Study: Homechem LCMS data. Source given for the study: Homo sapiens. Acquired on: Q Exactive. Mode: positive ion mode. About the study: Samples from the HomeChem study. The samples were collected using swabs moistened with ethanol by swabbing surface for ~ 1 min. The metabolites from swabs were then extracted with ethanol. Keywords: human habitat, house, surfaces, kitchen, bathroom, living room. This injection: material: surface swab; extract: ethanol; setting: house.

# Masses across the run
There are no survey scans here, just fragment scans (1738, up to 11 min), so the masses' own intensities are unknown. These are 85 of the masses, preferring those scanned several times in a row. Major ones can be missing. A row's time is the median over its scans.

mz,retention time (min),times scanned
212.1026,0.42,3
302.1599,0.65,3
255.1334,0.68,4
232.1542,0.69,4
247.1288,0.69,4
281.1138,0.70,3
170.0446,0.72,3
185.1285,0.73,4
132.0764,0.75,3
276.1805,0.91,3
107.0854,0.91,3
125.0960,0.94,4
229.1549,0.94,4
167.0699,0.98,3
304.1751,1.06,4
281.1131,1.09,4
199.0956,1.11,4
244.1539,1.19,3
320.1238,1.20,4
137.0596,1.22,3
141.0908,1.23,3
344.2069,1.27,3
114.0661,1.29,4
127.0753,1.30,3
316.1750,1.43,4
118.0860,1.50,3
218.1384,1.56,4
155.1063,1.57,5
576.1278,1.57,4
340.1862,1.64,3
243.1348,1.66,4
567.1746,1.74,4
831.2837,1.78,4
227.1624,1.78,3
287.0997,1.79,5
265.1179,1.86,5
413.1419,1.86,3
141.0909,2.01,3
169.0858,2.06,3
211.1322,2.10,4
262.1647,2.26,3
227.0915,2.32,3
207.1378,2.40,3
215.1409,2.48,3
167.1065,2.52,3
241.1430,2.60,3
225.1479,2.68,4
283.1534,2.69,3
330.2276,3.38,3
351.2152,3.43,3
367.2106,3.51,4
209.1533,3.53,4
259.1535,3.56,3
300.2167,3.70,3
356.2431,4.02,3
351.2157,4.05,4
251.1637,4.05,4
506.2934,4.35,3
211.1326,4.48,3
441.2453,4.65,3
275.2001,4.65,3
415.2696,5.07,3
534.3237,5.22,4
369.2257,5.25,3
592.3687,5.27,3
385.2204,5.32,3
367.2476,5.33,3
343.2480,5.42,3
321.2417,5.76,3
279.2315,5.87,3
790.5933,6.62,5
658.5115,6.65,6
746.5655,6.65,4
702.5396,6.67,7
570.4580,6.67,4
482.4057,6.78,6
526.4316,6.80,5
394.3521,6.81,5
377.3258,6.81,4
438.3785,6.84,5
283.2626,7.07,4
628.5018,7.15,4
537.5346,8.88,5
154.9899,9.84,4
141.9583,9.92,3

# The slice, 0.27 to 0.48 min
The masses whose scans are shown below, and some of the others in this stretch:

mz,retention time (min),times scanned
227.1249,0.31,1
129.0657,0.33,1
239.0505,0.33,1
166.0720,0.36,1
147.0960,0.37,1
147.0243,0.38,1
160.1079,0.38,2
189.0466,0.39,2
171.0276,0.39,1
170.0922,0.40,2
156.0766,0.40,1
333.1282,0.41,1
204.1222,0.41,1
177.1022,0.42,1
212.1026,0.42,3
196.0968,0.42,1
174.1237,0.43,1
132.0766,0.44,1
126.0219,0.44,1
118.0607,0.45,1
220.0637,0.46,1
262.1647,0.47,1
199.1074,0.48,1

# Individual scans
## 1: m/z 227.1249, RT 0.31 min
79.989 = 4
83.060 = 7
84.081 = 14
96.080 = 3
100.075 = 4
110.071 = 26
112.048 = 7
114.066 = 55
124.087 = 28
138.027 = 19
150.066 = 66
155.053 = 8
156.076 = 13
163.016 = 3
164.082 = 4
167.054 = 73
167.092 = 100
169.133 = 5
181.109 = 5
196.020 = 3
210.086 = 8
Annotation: Reads as siloxane background ion. A better scan would help confirm this.

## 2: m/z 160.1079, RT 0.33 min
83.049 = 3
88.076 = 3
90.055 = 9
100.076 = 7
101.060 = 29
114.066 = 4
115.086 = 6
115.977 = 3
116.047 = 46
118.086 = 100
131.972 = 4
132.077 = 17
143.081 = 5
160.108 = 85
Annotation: Ion C6H14N3O2+, likely [M+H]+ of C6H13N3O2; structure open. Likely class: Carboxylic acids and derivatives.
Chance of each structure for C6H13N3O2 [M+H]+:
- ethyl 2-[carbamimidoyl(methyl)amino]acetate, CCOC(=O)CN(C)C(=N)N 0.49
- none of these 0.51
Peak formulas, by exact mass:
- 90.055 C3H8NO2+ (C3H6N2 lost)
- 100.076 C5H10NO+ (CH4N2O lost)
- 101.060 C5H9O2+ (CH5N3 lost)
- 114.066 C4H8N3O+ (C2H6O lost)
- 115.086 C5H11N2O+ (CH3NO lost)
- 118.086 C5H12NO2+ (CH2N2 lost)
- 132.077 C4H10N3O2+ (C2H4 lost)
- 143.081 C6H11N2O2+ (NH3 lost)
- 160.108 C6H14N3O2+ precursor

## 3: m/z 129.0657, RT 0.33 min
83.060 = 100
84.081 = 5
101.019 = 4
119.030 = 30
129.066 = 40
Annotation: Ion C5H9N2O2+, likely [M+H]+ of C5H8N2O2; structure open.
Chance of each structure for C5H8N2O2 [M+H]+:
- 1,4,5,6-tetrahydropyridazine-6-carboxylic acid, O=C(O)C1CCC=NN1 0.12
- 1,2,5,6-tetrahydropyrimidine-6-carboxylic acid, O=C(O)C1CC=NCN1 0.09
- 2-Amino-4-cyanobutanoic acid, N#CCCC(N)C(=O)O 0.07
- 3-methyl-4,5-dihydro-1H-pyrazole-5-carboxylic acid, CC1=NNC(C(=O)O)C1 0.04
- none of these 0.68
Peak formulas, by exact mass:
- 83.060 C4H7N2+ (CH2O2 lost)
- 129.066 C5H9N2O2+ precursor

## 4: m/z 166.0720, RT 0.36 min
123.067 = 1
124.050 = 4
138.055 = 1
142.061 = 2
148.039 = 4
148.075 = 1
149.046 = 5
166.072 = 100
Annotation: Tentatively 7-MeG, Cn1cnc2nc(N)nc(O)c21 (C6H7N5O, [M+H]+). A better scan would help confirm this.
Chance of each structure for C6H7N5O [M+H]+:
- 7-MeG, Cn1cnc2nc(N)nc(O)c21 0.53
- 9-Methylguanine, Cn1cnc2c(O)nc(N)nc21 0.08
- 1-Methylguanine, Cn1c(N)nc2nc[nH]c2c1=O 0.03
- none of these 0.36
Peak formulas, by exact mass:
- 123.067 C5H7N4+ (HNCO lost)
- 124.050 C5H6N3O+ (CH2N2 lost)
- 149.046 C6H5N4O+ (NH3 lost)
- 166.072 C6H8N5O+ precursor

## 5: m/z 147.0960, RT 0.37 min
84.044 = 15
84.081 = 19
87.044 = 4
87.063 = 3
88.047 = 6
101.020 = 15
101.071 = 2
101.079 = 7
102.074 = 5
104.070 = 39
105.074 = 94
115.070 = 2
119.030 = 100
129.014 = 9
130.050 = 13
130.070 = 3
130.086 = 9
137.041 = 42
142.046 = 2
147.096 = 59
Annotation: Ion formula probably C5H12N3O2+. The selected precursor is its M+1 isotope peak.

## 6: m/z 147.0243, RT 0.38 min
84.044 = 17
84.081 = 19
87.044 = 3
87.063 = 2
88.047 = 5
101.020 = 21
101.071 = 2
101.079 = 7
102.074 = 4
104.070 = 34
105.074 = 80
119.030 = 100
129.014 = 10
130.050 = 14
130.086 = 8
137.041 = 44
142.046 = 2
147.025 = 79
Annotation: Mass differences fit CO to 119.030, CH2O2 to 101.020.

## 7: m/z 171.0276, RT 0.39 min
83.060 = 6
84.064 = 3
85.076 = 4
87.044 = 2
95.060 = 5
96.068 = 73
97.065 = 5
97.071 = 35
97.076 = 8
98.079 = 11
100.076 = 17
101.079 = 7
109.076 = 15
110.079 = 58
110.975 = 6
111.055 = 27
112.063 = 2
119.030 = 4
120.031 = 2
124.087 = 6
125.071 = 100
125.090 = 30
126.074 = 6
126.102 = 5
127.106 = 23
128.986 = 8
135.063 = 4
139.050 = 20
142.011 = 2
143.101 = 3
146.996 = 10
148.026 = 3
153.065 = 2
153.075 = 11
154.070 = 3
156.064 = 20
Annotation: Composition C6H4N4NaO+; not identified further. This ion alone may not settle the call.

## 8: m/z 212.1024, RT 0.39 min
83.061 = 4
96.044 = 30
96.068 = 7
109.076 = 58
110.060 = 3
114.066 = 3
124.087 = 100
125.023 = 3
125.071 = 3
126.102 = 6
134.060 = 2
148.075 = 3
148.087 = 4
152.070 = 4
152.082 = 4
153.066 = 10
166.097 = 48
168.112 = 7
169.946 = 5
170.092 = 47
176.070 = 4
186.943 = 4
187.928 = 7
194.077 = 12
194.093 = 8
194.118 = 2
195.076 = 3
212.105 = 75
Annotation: [M+H]+ of N-Acetyl-3-methylhistidine (C9H13N3O3); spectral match. CC(=O)NC(Cc1cncn1C)C(=O)O.
Peak formulas, by exact mass:
- 83.061 C4H7N2+ (piece *c1cncn1C)
- 96.044 C5H6NO+ (C4H8N2O2 lost)
- 109.076 C6H9N2+ (C3H5NO3 lost)
- 110.060 C6H8NO+ (C3H6N2O2 lost)
- 114.066 C4H8N3O+ (C5H6O2 lost)
- 124.087 C6H10N3+ (C3H4O3 lost)
- 125.023 C6H5O3+ (C3H9N3 lost)
- 125.071 C6H9N2O+ (C3H5NO2 lost)
- 126.102 C6H12N3+ (C3H2O3 lost)
- 134.060 C8H8NO+ (CH6N2O2 lost)
- 148.087 C8H10N3+ (CH2O2 + H2O lost)
- 152.070 C8H10NO2+ (CH4N2O lost)
- 152.082 C7H10N3O+ (C2H4O2 lost)
- 153.066 C7H9N2O2+ (piece *C(Cc1cncn1C)C(=O)O)
- 166.097 C8H12N3O+ (CH2O2 lost)
- 168.112 C8H14N3O+ (CO2 lost)
- 170.092 C7H12N3O2+ (C2H2O lost)
- 195.076 C9H11N2O3+ (NH3 lost)
- 212.105 C9H14N3O3+ precursor

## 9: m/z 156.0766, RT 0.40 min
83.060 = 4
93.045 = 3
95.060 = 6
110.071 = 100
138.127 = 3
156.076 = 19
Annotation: Best structure, with high confidence: histidine, NC(Cc1c[nH]cn1)C(=O)O (C6H9N3O2, [M+H]+).
Chance of each structure for C6H9N3O2 [M+H]+:
- histidine, NC(Cc1c[nH]cn1)C(=O)O 0.91
- none of these 0.09
Peak formulas, by exact mass:
- 95.060 C5H7N2+ (CH3NO2 lost)
- 110.071 C5H8N3+ histidine immonium
- 156.076 C6H10N3O2+ precursor

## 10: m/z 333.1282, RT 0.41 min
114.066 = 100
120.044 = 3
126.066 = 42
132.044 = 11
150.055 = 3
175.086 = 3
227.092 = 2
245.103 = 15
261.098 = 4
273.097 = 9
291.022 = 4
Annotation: Likely histidine, NC(Cc1c[nH]cn1)C(=O)O (C6H9N3O2, [2M+Na]+). This ion alone may not settle the call.
Peak formulas, by exact mass:
- 114.066 C4H8N3O+
- 126.066 C5H8N3O+
- 132.044 C8H6NO+
- 245.103 C12H13N4O2+

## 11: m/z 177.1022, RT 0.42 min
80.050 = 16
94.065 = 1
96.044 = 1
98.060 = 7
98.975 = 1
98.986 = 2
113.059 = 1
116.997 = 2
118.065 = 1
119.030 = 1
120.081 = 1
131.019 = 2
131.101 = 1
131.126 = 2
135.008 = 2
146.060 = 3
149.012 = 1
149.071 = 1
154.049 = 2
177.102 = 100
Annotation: Best structure, with high confidence: cotinine, CN1C(=O)CCC1c1cccnc1 (C10H12N2O, [M+H]+). Likely class: Pyridines and derivatives.
Chance of each structure for C10H12N2O [M+H]+:
- cotinine, CN1C(=O)CCC1c1cccnc1 0.90
- none of these 0.10
Peak formulas, by exact mass:
- 80.050 C5H6N+ (piece *c1cccnc1)
- 94.065 C6H8N+ (C4H5NO lost)
- 98.060 C5H8NO+ (piece *C1CCC(=O)N1C)
- 118.065 C8H8N+ (C2H5NO lost)
- 120.081 C8H10N+ (C2H3NO lost)
- 146.060 C9H8NO+ (CH5N lost)
- 149.071 C8H9N2O+ (C2H4 lost)
- 177.102 C10H13N2O+ precursor

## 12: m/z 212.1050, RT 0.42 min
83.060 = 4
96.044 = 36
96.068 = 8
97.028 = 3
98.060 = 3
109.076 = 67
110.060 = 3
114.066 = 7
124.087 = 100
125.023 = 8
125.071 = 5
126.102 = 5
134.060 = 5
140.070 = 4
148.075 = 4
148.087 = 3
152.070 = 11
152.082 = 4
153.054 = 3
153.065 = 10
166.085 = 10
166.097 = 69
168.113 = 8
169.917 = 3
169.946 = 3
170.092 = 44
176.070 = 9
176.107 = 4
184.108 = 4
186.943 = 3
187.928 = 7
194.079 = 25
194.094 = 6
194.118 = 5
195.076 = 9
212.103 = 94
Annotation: Unassigned.

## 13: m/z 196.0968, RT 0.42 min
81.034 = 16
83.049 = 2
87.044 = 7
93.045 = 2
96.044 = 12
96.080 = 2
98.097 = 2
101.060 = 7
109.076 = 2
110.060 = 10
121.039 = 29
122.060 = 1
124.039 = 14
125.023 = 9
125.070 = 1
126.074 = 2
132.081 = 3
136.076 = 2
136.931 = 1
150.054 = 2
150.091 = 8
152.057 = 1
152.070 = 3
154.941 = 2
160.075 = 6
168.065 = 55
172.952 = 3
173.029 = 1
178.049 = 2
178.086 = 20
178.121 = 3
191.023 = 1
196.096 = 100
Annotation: Composition C10H14NO3+; not identified further.
Peak formulas, by exact mass:
- 81.034 C5H5O+ (C5H9NO2 lost)
- 87.044 C4H7O2+ (C6H7NO lost)
- 96.044 C5H6NO+ (C5H8O2 lost)
- 98.097 C6H12N+ (C4H2O3 lost)
- 101.060 C5H9O2+ (C5H5NO lost)
- 110.060 C6H8NO+ (C4H6O2 lost)
- 124.039 C6H6NO2+ (C4H8O lost)
- 125.023 C6H5O3+ (C4H9N lost)
- 132.081 C9H10N+ (CH2O2 + H2O lost)
- 136.076 C8H10NO+ (C2H4O2 lost)
- 150.091 C9H12NO+ (CH2O2 lost)
- 152.070 C8H10NO2+ (C2H4O lost)
- 160.075 C10H10NO+ (2 H2O lost)
- 168.065 C8H10NO3+ (C2H4 lost)
- 178.086 C10H12NO2+ (H2O lost)
- 196.096 C10H14NO3+ precursor

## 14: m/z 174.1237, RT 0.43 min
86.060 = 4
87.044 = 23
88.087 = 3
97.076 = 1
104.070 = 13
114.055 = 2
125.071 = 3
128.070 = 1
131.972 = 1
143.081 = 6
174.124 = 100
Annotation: Ion C7H16N3O2+, likely [M+H]+ of C7H15N3O2; structure open. Likely class: Carboxylic acids and derivatives.
Chance of each structure for C7H15N3O2 [M+H]+:
- CN=C(NC)NCCCC(=O)O (in silico) 0.23
- none of these 0.77
Peak formulas, by exact mass:
- 86.060 C4H8NO+ (C3H8N2O lost)
- 87.044 C4H7O2+ (C3H9N3 lost)
- 88.087 C3H10N3+ (C4H6O2 lost)
- 104.070 C4H10NO2+ (C3H6N2 lost)
- 114.055 C5H8NO2+ (C2H8N2 lost)
- 125.071 C6H9N2O+
- 143.081 C6H11N2O2+ (CH5N lost)
- 174.124 C7H16N3O2+ precursor

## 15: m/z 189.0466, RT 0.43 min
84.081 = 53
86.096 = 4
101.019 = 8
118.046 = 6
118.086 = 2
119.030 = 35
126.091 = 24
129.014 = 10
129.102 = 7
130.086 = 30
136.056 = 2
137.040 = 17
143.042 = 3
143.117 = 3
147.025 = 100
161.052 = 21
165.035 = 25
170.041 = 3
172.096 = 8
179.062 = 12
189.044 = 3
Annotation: Mass differences fit CO to 161.052.

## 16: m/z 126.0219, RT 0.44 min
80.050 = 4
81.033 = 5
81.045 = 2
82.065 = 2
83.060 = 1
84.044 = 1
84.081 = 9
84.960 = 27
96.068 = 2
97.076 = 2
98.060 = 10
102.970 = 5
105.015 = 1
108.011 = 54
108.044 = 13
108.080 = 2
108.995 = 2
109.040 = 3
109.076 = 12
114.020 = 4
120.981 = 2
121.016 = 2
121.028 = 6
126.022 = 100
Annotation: Best structure, with high confidence: Taurine, NCCS(=O)(=O)O (C2H7NO3S, [M+H]+).

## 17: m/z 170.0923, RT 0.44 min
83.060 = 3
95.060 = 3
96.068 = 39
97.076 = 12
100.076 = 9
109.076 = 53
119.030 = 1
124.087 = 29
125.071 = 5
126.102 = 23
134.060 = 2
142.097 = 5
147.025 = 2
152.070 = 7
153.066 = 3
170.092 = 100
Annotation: Composition C7H12N3O2+; not identified further. Possibly formed in the source.
Peak formulas, by exact mass:
- 83.060 C4H7N2+ (C3H5NO2 lost)
- 95.060 C5H7N2+ (C2H5NO2 lost)
- 97.076 C5H9N2+ (C2H3NO2 lost)
- 100.076 C5H10NO+ (C2H2N2O lost)
- 109.076 C6H9N2+ (CH3NO2 lost)
- 124.087 C6H10N3+ (CH2O2 lost)
- 125.071 C6H9N2O+ (CH3NO lost)
- 126.102 C6H12N3+ (CO2 lost)
- 142.097 C6H12N3O+ (CO lost)
- 153.066 C7H9N2O2+ (NH3 lost)
- 170.092 C7H12N3O2+ precursor

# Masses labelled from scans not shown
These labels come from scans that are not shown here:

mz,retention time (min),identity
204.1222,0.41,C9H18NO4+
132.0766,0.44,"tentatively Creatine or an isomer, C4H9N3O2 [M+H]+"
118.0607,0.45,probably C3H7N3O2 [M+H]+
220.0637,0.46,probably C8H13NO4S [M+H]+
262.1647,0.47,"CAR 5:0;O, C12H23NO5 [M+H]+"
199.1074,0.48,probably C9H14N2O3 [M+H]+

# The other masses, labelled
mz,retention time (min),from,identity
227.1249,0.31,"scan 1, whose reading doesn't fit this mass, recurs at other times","unknown (perhaps background, or a peak's tail)"
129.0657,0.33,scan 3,probably C5H8N2O2 [M+H]+
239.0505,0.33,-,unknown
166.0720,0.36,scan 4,"tentatively 7-MeG, C6H7N5O [M+H]+"
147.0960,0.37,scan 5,perhaps an isotope peak of C5H12N3O2+
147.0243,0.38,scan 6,unknown
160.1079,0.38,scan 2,probably C6H13N3O2 [M+H]+
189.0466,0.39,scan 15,unknown
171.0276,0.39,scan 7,probably C6H4N4NaO+
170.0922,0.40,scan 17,C7H12N3O2+
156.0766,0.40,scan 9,"histidine, C6H9N3O2 [M+H]+"
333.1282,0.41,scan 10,"likely histidine, C6H9N3O2 [2M+Na]+"
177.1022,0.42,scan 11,"cotinine, C10H12N2O [M+H]+"
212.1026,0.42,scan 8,"putatively N-Acetyl-3-methylhistidine, C9H13N3O3 [M+H]+"
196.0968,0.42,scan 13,C10H14NO3+
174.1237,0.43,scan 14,probably C7H15N3O2 [M+H]+
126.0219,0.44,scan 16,"likely Taurine, C2H7NO3S [M+H]+"